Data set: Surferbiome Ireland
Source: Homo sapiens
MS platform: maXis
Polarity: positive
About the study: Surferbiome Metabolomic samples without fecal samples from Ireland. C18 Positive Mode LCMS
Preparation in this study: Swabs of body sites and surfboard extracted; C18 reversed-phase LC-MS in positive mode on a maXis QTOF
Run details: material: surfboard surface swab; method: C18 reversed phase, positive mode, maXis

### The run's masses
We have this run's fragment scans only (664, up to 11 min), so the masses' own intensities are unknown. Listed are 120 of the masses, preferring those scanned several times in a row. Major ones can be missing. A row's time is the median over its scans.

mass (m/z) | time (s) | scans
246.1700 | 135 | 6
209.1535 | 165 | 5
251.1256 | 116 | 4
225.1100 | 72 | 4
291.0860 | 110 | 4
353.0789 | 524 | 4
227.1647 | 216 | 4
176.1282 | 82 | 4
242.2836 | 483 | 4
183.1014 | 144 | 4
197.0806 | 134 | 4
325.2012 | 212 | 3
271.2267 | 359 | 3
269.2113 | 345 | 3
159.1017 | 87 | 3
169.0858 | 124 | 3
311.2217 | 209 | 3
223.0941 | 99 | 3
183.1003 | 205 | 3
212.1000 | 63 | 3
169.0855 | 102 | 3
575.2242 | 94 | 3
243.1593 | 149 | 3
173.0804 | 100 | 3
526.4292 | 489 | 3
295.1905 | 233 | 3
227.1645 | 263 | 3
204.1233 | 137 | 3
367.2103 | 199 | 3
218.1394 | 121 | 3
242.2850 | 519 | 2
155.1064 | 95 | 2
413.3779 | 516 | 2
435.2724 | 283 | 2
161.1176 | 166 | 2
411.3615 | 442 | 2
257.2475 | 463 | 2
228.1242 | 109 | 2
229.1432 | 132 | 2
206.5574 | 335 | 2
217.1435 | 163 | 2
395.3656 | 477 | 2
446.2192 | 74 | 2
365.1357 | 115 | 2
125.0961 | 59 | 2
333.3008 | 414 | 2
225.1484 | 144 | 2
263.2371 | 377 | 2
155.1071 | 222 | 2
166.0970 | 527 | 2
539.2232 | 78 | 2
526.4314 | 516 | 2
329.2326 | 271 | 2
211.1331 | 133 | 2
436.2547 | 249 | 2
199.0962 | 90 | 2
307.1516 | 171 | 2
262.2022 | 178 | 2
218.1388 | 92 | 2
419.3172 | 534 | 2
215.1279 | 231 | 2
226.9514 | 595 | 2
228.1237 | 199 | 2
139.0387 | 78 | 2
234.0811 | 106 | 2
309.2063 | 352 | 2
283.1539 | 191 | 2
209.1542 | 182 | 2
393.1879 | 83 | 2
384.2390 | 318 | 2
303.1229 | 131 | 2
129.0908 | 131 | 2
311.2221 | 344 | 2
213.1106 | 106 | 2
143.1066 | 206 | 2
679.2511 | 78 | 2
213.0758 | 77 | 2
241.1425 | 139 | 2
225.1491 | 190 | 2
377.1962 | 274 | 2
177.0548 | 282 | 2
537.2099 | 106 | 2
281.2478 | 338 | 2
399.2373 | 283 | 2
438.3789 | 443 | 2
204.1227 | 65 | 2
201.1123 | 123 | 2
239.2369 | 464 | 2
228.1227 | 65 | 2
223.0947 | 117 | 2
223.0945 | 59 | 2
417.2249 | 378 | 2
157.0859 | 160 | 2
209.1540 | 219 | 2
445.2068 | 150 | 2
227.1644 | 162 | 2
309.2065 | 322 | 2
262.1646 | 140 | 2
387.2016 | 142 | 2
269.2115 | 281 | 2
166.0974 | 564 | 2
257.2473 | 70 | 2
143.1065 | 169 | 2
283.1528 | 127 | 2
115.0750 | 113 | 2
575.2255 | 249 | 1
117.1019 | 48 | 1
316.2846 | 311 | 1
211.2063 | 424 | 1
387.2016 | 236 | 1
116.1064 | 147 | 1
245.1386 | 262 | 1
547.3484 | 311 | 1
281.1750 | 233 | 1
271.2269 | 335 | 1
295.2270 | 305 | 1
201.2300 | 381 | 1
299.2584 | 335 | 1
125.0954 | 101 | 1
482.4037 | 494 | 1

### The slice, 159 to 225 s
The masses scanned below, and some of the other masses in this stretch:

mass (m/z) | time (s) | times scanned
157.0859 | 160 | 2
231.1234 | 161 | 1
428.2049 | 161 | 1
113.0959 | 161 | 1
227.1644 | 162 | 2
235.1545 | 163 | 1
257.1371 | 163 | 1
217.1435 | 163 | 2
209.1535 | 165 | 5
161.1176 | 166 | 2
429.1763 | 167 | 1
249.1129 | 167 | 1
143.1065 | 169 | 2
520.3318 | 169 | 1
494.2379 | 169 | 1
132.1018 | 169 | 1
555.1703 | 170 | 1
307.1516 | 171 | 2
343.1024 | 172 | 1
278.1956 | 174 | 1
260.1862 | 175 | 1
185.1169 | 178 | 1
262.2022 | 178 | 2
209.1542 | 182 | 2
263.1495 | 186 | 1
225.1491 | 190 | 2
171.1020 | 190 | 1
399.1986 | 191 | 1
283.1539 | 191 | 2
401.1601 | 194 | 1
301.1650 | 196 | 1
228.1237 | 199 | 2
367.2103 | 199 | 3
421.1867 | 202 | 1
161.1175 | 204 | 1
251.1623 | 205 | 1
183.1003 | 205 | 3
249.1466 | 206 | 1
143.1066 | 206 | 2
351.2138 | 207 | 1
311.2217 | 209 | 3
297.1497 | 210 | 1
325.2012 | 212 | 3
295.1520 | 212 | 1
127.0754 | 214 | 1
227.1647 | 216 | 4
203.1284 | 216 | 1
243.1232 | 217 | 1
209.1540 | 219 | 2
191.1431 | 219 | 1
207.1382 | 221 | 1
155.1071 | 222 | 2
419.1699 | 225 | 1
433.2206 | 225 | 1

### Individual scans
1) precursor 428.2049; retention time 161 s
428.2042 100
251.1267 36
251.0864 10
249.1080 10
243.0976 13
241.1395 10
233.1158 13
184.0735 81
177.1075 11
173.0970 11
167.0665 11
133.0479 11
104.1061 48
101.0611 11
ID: Likely the lipid LPC 9:1;O2 (C17H34NO9P, [M+H]+). This scan alone may not settle the call. (p = 0.70).
Peak formulas, by exact mass:
104.1061 C5H14NO+
173.0970 C12H13O+
184.0735 C5H15NO4P+
233.1158 C14H17O3+
251.1267 C14H19O4+
428.2042 C17H35NO9P+ precursor

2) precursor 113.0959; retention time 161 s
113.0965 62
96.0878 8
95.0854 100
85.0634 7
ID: [M+H]+ of C7H12O; best candidate, uncertain: 2-methylcyclohexanone, CC1CCCCC1=O. (p = 0.54).
Ranked candidates for C7H12O [M+H]+:
0.54 2-methylcyclohexanone, CC1CCCCC1=O
0.05 4-Heptenal, CCC=CCCC=O
0.05 5-Methyl-5-hexen-2-one, C=C(C)CCC(C)=O
0.05 5-Hepten-2-one, CC=CCCC(C)=O
0.04 4-methylcyclohexanone, CC1CCC(=O)CC1
0.27 something else
Peak formulas, by exact mass:
95.0854 C7H11+ loss of H2O
113.0965 C7H13O+ precursor

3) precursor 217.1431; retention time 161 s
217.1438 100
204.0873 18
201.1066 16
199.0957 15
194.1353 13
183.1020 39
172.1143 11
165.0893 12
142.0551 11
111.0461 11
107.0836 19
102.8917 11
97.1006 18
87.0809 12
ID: Tentative composition C11H21O4+. This scan alone may not settle the call. Some main peaks are unassigned, so the spectrum may be mixed.

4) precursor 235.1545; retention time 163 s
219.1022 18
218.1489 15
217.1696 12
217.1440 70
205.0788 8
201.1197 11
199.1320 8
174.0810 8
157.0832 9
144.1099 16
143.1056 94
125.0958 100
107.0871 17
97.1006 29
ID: A weak lead: MG 8:0;O, C11H22O5, [M+H]+. (p = 0.77).
Peak formulas, by exact mass:
97.1006 C7H13+ loss of C4H10O5
125.0958 C8H13O+
143.1056 C8H15O2+ loss of C3H8O3
199.1320 C11H19O3+ loss of 2 H2O
217.1440 C11H21O4+ loss of H2O

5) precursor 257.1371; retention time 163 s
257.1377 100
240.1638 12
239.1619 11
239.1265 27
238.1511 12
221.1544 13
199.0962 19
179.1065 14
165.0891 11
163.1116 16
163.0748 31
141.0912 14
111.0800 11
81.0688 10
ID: Comes out with scan 4, and the two masses fit one molecule, C11H22O5, as [M+H]+ there and [M+Na]+ here. Going by this scan only: Neutral losses: H2O to 239.1265. Ranked ion formulas (unconfirmed): C11H22NaO5+, score 0.20.

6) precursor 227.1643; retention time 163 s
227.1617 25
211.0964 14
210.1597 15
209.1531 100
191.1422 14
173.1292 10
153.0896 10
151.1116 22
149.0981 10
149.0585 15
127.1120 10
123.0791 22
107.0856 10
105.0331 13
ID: Likely formula C13H22O3 ([M+H]+, ion C13H23O3+). (p = 0.92).
Peak formulas, by exact mass:
105.0331 C7H5O+
107.0856 C8H11+ loss of C5H12O3
127.1120 C8H15O+ loss of C5H8O2
151.1116 C10H15O+ loss of C3H8O2
191.1422 C13H19O+ loss of 2 H2O
209.1531 C13H21O2+ loss of H2O
227.1617 C13H23O3+ precursor

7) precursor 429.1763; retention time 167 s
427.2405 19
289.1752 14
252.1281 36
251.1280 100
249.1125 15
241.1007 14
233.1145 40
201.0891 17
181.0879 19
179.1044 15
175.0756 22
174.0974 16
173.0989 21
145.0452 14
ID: Neutral losses: C6H12O6 to 249.1125.

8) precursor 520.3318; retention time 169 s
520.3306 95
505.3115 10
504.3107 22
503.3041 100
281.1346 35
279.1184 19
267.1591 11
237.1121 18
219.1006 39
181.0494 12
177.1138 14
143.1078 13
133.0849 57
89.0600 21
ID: [M+NH4]+ of C22H46O12, probably undecaethylene glycol, OCCOCCOCCOCCOCCOCCOCCOCCOCCOCCOCCO. (p = 0.83).
Ranked candidates for C22H46O12 [M+NH4]+:
0.83 undecaethylene glycol, OCCOCCOCCOCCOCCOCCOCCOCCOCCOCCOCCO
0.17 something else
Peak formulas, by exact mass:
89.0600 C4H9O2+ from *CCOCCO
133.0849 C6H13O3+ from *CCOCCOCCO
177.1138 C11H15NO+•
181.0494 C9H9O4+
219.1006 C13H15O3+
237.1121 C13H17O4+
267.1591 C15H23O4+
503.3041 C22H47O12+ loss of NH3
520.3306 C22H50NO12+ precursor

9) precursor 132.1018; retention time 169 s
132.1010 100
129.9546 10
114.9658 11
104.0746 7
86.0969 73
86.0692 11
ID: Likely formula C6H13NO2 ([M+H]+, ion C6H14NO2+). (p = 0.90). Likely class: Carboxylic acids and derivatives.
Ranked candidates for C6H13NO2 [M+H]+:
0.17 Isoleucine, CCC(C)C(N)C(=O)O
0.04 Leucine, CC(C)CC(N)C(=O)O
0.79 something else
Peak formulas, by exact mass:
86.0969 C5H12N+ loss of CH2O2
132.1010 C6H14NO2+ precursor

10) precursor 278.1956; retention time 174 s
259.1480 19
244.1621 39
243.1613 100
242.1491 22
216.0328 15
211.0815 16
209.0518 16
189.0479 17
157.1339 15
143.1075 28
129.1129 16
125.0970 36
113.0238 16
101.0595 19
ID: Small ions: 157.1339 C8H17N2O+, 143.1075 C8H15O2+, 129.1129 C5H13N4+.

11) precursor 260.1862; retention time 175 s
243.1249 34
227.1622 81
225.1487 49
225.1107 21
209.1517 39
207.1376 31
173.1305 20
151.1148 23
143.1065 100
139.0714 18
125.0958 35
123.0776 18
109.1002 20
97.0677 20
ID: Tentative composition C13H26NO4+.

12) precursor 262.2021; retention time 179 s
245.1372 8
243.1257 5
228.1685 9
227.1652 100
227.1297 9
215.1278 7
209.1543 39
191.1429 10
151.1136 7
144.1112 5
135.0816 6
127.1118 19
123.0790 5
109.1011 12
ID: Likely formula C13H24O4 ([M+NH4]+, ion C13H28NO4+). This scan alone may not settle the call. (p = 0.90).
Peak formulas, by exact mass:
109.1011 C8H13+
127.1118 C8H15O+ loss of C5H13NO3
191.1429 C13H19O+
209.1543 C13H21O2+ loss of 2 H2O + NH3
227.1652 C13H23O3+ loss of H2O + NH3

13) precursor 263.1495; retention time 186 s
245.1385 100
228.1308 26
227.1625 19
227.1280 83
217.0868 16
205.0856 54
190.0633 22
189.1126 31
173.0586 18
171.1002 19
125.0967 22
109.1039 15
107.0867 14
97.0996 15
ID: Tentative composition C12H23O6+. Another ion of the same compound would help confirm this.

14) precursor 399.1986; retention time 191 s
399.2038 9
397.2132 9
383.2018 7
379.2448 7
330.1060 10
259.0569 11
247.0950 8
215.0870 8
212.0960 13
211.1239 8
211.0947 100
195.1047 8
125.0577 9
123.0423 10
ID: Tentative composition C18H32NaO8+. Another ion of the same compound would help confirm this. (p = 0.81).
Peak formulas, by exact mass:
123.0423 C5H8NaO2+
125.0577 C5H10NaO2+
211.0947 C9H16NaO4+ loss of C9H16O4

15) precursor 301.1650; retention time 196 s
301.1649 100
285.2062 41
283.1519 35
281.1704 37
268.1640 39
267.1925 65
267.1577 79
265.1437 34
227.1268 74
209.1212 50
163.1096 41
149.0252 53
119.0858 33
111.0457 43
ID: Tentative composition C15H25O6+. Some main peaks are unassigned, so the spectrum may be mixed.

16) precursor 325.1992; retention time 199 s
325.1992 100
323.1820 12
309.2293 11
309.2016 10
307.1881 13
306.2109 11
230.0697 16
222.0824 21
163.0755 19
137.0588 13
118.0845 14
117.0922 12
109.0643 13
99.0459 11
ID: Tentative composition C16H30NaO5+. Another ion of the same compound would help confirm this.

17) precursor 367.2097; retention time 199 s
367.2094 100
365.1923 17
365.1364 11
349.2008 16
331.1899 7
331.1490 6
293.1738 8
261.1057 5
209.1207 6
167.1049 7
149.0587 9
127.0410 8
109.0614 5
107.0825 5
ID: Tentative composition C18H32NaO6+.

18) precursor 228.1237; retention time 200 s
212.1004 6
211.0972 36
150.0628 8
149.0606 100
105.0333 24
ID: Composition C11H18NO4+; not identified further. (p = 1.00).
Peak formulas, by exact mass:
105.0333 C7H5O+
149.0606 C9H9O2+
211.0972 C11H15O4+ loss of NH3

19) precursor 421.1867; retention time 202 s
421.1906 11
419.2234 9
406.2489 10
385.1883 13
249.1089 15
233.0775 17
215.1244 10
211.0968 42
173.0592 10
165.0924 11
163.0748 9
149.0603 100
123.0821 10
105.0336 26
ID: [2M+H]+ of C11H14O4; best candidate, uncertain: 2-(2-Hydroxyethoxy)ethyl benzoate, O=C(OCCOCCO)c1ccccc1. Another ion of the same compound would help confirm this. (p = 0.66).
Peak formulas, by exact mass:
105.0336 C7H5O+
149.0603 C9H9O2+
163.0748 C10H11O2+
173.0592 C11H9O2+
211.0968 C11H15O4+
421.1906 C22H29O8+ precursor

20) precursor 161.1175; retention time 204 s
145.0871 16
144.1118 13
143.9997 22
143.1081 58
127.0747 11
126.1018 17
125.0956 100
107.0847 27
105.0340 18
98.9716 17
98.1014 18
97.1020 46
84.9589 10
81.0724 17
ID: Composition C8H17O3+; not identified further. This scan alone may not settle the call.

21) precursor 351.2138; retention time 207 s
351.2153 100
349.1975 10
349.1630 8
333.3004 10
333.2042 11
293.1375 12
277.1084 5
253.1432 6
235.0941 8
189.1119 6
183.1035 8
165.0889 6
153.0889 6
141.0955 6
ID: Tentative composition C18H32NaO5+. Another ion of the same compound would help confirm this.

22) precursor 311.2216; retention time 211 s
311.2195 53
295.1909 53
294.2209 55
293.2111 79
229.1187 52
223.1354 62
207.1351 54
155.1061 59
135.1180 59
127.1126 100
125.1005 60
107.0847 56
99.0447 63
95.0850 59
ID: Tentative composition C18H31O4+. Some main peaks are unassigned, so the spectrum may be mixed.

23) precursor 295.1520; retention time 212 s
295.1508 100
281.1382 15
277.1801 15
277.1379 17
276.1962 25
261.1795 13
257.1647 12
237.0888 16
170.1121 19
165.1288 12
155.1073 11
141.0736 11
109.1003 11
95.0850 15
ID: Tentative composition C14H24NaO5+. Another ion of the same compound would help confirm this.

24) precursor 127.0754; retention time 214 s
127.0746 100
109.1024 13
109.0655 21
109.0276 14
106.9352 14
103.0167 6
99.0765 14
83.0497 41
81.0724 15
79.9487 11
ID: Composition C7H11O2+; not identified further. This scan alone may not settle the call.

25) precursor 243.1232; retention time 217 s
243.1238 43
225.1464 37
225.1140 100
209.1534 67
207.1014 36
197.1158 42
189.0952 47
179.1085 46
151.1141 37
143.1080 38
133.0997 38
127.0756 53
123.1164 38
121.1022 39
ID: Composition C12H19O5+; not identified further. This scan alone may not settle the call. Some main peaks are unassigned, so the spectrum may be mixed.

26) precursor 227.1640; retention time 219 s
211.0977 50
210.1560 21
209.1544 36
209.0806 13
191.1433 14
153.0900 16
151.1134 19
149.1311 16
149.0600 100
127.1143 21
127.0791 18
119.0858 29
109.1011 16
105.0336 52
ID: Tentative composition C13H23O3+. This scan alone may not settle the call. Some main peaks are unassigned, so the spectrum may be mixed.

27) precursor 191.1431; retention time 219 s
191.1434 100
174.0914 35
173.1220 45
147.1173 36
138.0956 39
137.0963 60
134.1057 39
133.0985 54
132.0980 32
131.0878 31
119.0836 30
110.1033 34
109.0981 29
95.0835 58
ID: Tentative composition C13H19O+. Some main peaks are unassigned, so the spectrum may be mixed.

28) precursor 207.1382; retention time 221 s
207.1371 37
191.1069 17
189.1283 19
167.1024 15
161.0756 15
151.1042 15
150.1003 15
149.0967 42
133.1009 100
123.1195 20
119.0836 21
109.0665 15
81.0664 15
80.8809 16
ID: Composition C13H19O2+; not identified further. Some main peaks are unassigned, so the spectrum may be mixed.

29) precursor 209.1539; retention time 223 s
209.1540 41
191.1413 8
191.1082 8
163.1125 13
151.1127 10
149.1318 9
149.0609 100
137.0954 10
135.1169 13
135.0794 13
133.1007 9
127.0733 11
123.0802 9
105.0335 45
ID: Composition C13H21O2+; not identified further.

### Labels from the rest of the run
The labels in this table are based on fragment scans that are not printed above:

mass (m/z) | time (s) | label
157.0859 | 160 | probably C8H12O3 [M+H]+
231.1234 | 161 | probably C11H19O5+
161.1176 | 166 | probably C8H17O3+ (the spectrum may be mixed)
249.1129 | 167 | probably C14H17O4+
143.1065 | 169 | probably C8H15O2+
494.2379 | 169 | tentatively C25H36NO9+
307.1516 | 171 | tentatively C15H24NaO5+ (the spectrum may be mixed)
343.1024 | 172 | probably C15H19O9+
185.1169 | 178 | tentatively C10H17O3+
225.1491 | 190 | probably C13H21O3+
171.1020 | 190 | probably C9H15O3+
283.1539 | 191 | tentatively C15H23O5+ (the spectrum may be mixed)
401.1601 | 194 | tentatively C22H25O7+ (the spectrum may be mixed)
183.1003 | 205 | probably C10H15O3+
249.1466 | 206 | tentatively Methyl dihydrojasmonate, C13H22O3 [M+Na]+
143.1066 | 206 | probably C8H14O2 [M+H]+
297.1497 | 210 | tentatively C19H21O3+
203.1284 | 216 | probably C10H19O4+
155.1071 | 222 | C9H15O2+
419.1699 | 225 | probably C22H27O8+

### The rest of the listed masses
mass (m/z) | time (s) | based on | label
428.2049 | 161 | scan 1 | likely LPC 9:1;O2, C17H34NO9P [M+H]+
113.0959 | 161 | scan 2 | tentatively 2-methylcyclohexanone, C7H12O [M+H]+
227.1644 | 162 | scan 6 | probably C13H22O3 [M+H]+
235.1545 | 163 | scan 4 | tentatively MG 8:0;O, C11H22O5 [M+H]+
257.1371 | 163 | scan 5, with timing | probably [M+Na]+ of the molecule that gives 235.1545 (tentatively MG 8:0;O)
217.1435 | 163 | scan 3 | tentatively C11H21O4+ (the spectrum may be mixed)
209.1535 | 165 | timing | probably [M+H-H2O]+ of the molecule that gives 227.1644 (C13H22O3)
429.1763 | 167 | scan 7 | not assigned
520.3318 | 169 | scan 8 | likely undecaethylene glycol, C22H46O12 [M+NH4]+, usually a lab contaminant
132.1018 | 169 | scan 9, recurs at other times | probably C6H13NO2 [M+H]+ (perhaps background, or a peak's tail)
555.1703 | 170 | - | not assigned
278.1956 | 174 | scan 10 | not assigned
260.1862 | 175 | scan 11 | tentatively C13H26NO4+
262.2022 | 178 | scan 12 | probably C13H24O4 [M+NH4]+
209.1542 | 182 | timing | probably [M+H-2H2O]+ of the molecule that gives 262.2022 (C13H24O4)
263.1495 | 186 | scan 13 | tentatively C12H23O6+
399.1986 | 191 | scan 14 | tentatively C18H32NaO8+
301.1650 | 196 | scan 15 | tentatively C15H25O6+ (the spectrum may be mixed)
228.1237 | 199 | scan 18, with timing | probably [M+NH4]+ of the molecule that gives 421.1867 (tentatively 2-(2-Hydroxyethoxy)ethyl benzoate), usually a lab contaminant
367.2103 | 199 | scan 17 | tentatively C18H32NaO6+
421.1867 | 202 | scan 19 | tentatively 2-(2-Hydroxyethoxy)ethyl benzoate, C11H14O4 [2M+H]+, usually a lab contaminant
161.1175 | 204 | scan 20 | probably C8H17O3+
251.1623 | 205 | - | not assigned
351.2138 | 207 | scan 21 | tentatively C18H32NaO5+
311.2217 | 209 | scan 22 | tentatively C18H31O4+ (the spectrum may be mixed)
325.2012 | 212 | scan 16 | tentatively C16H30NaO5+
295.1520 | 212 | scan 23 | tentatively C14H24NaO5+
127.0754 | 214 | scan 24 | probably C7H11O2+
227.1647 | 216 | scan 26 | tentatively C13H23O3+ (the spectrum may be mixed)
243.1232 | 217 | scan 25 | probably C12H19O5+ (the spectrum may be mixed)
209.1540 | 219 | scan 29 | probably C13H21O2+
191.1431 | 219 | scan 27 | tentatively C13H19O+ (the spectrum may be mixed)
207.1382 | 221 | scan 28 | probably C13H19O2+ (the spectrum may be mixed)
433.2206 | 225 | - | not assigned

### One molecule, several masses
- At 162 s, 2 masses probably come from one molecule, C13H22O3: 227.1644 [M+H]+ and 209.1535 [M+H-H2O]+.
- At 163 s, 2 masses probably come from one molecule, tentatively MG 8:0;O (C11H22O5): 235.1545 [M+H]+ and 257.1371 [M+Na]+.
- At 178 s, 2 masses probably come from one molecule, C13H24O4: 262.2022 [M+NH4]+ and 209.1542 [M+H-2H2O]+.
- At 202 s, 2 masses probably come from one molecule, tentatively 2-(2-Hydroxyethoxy)ethyl benzoate (C11H14O4), usually a lab contaminant: 421.1867 [2M+H]+ and 228.1237 [M+NH4]+.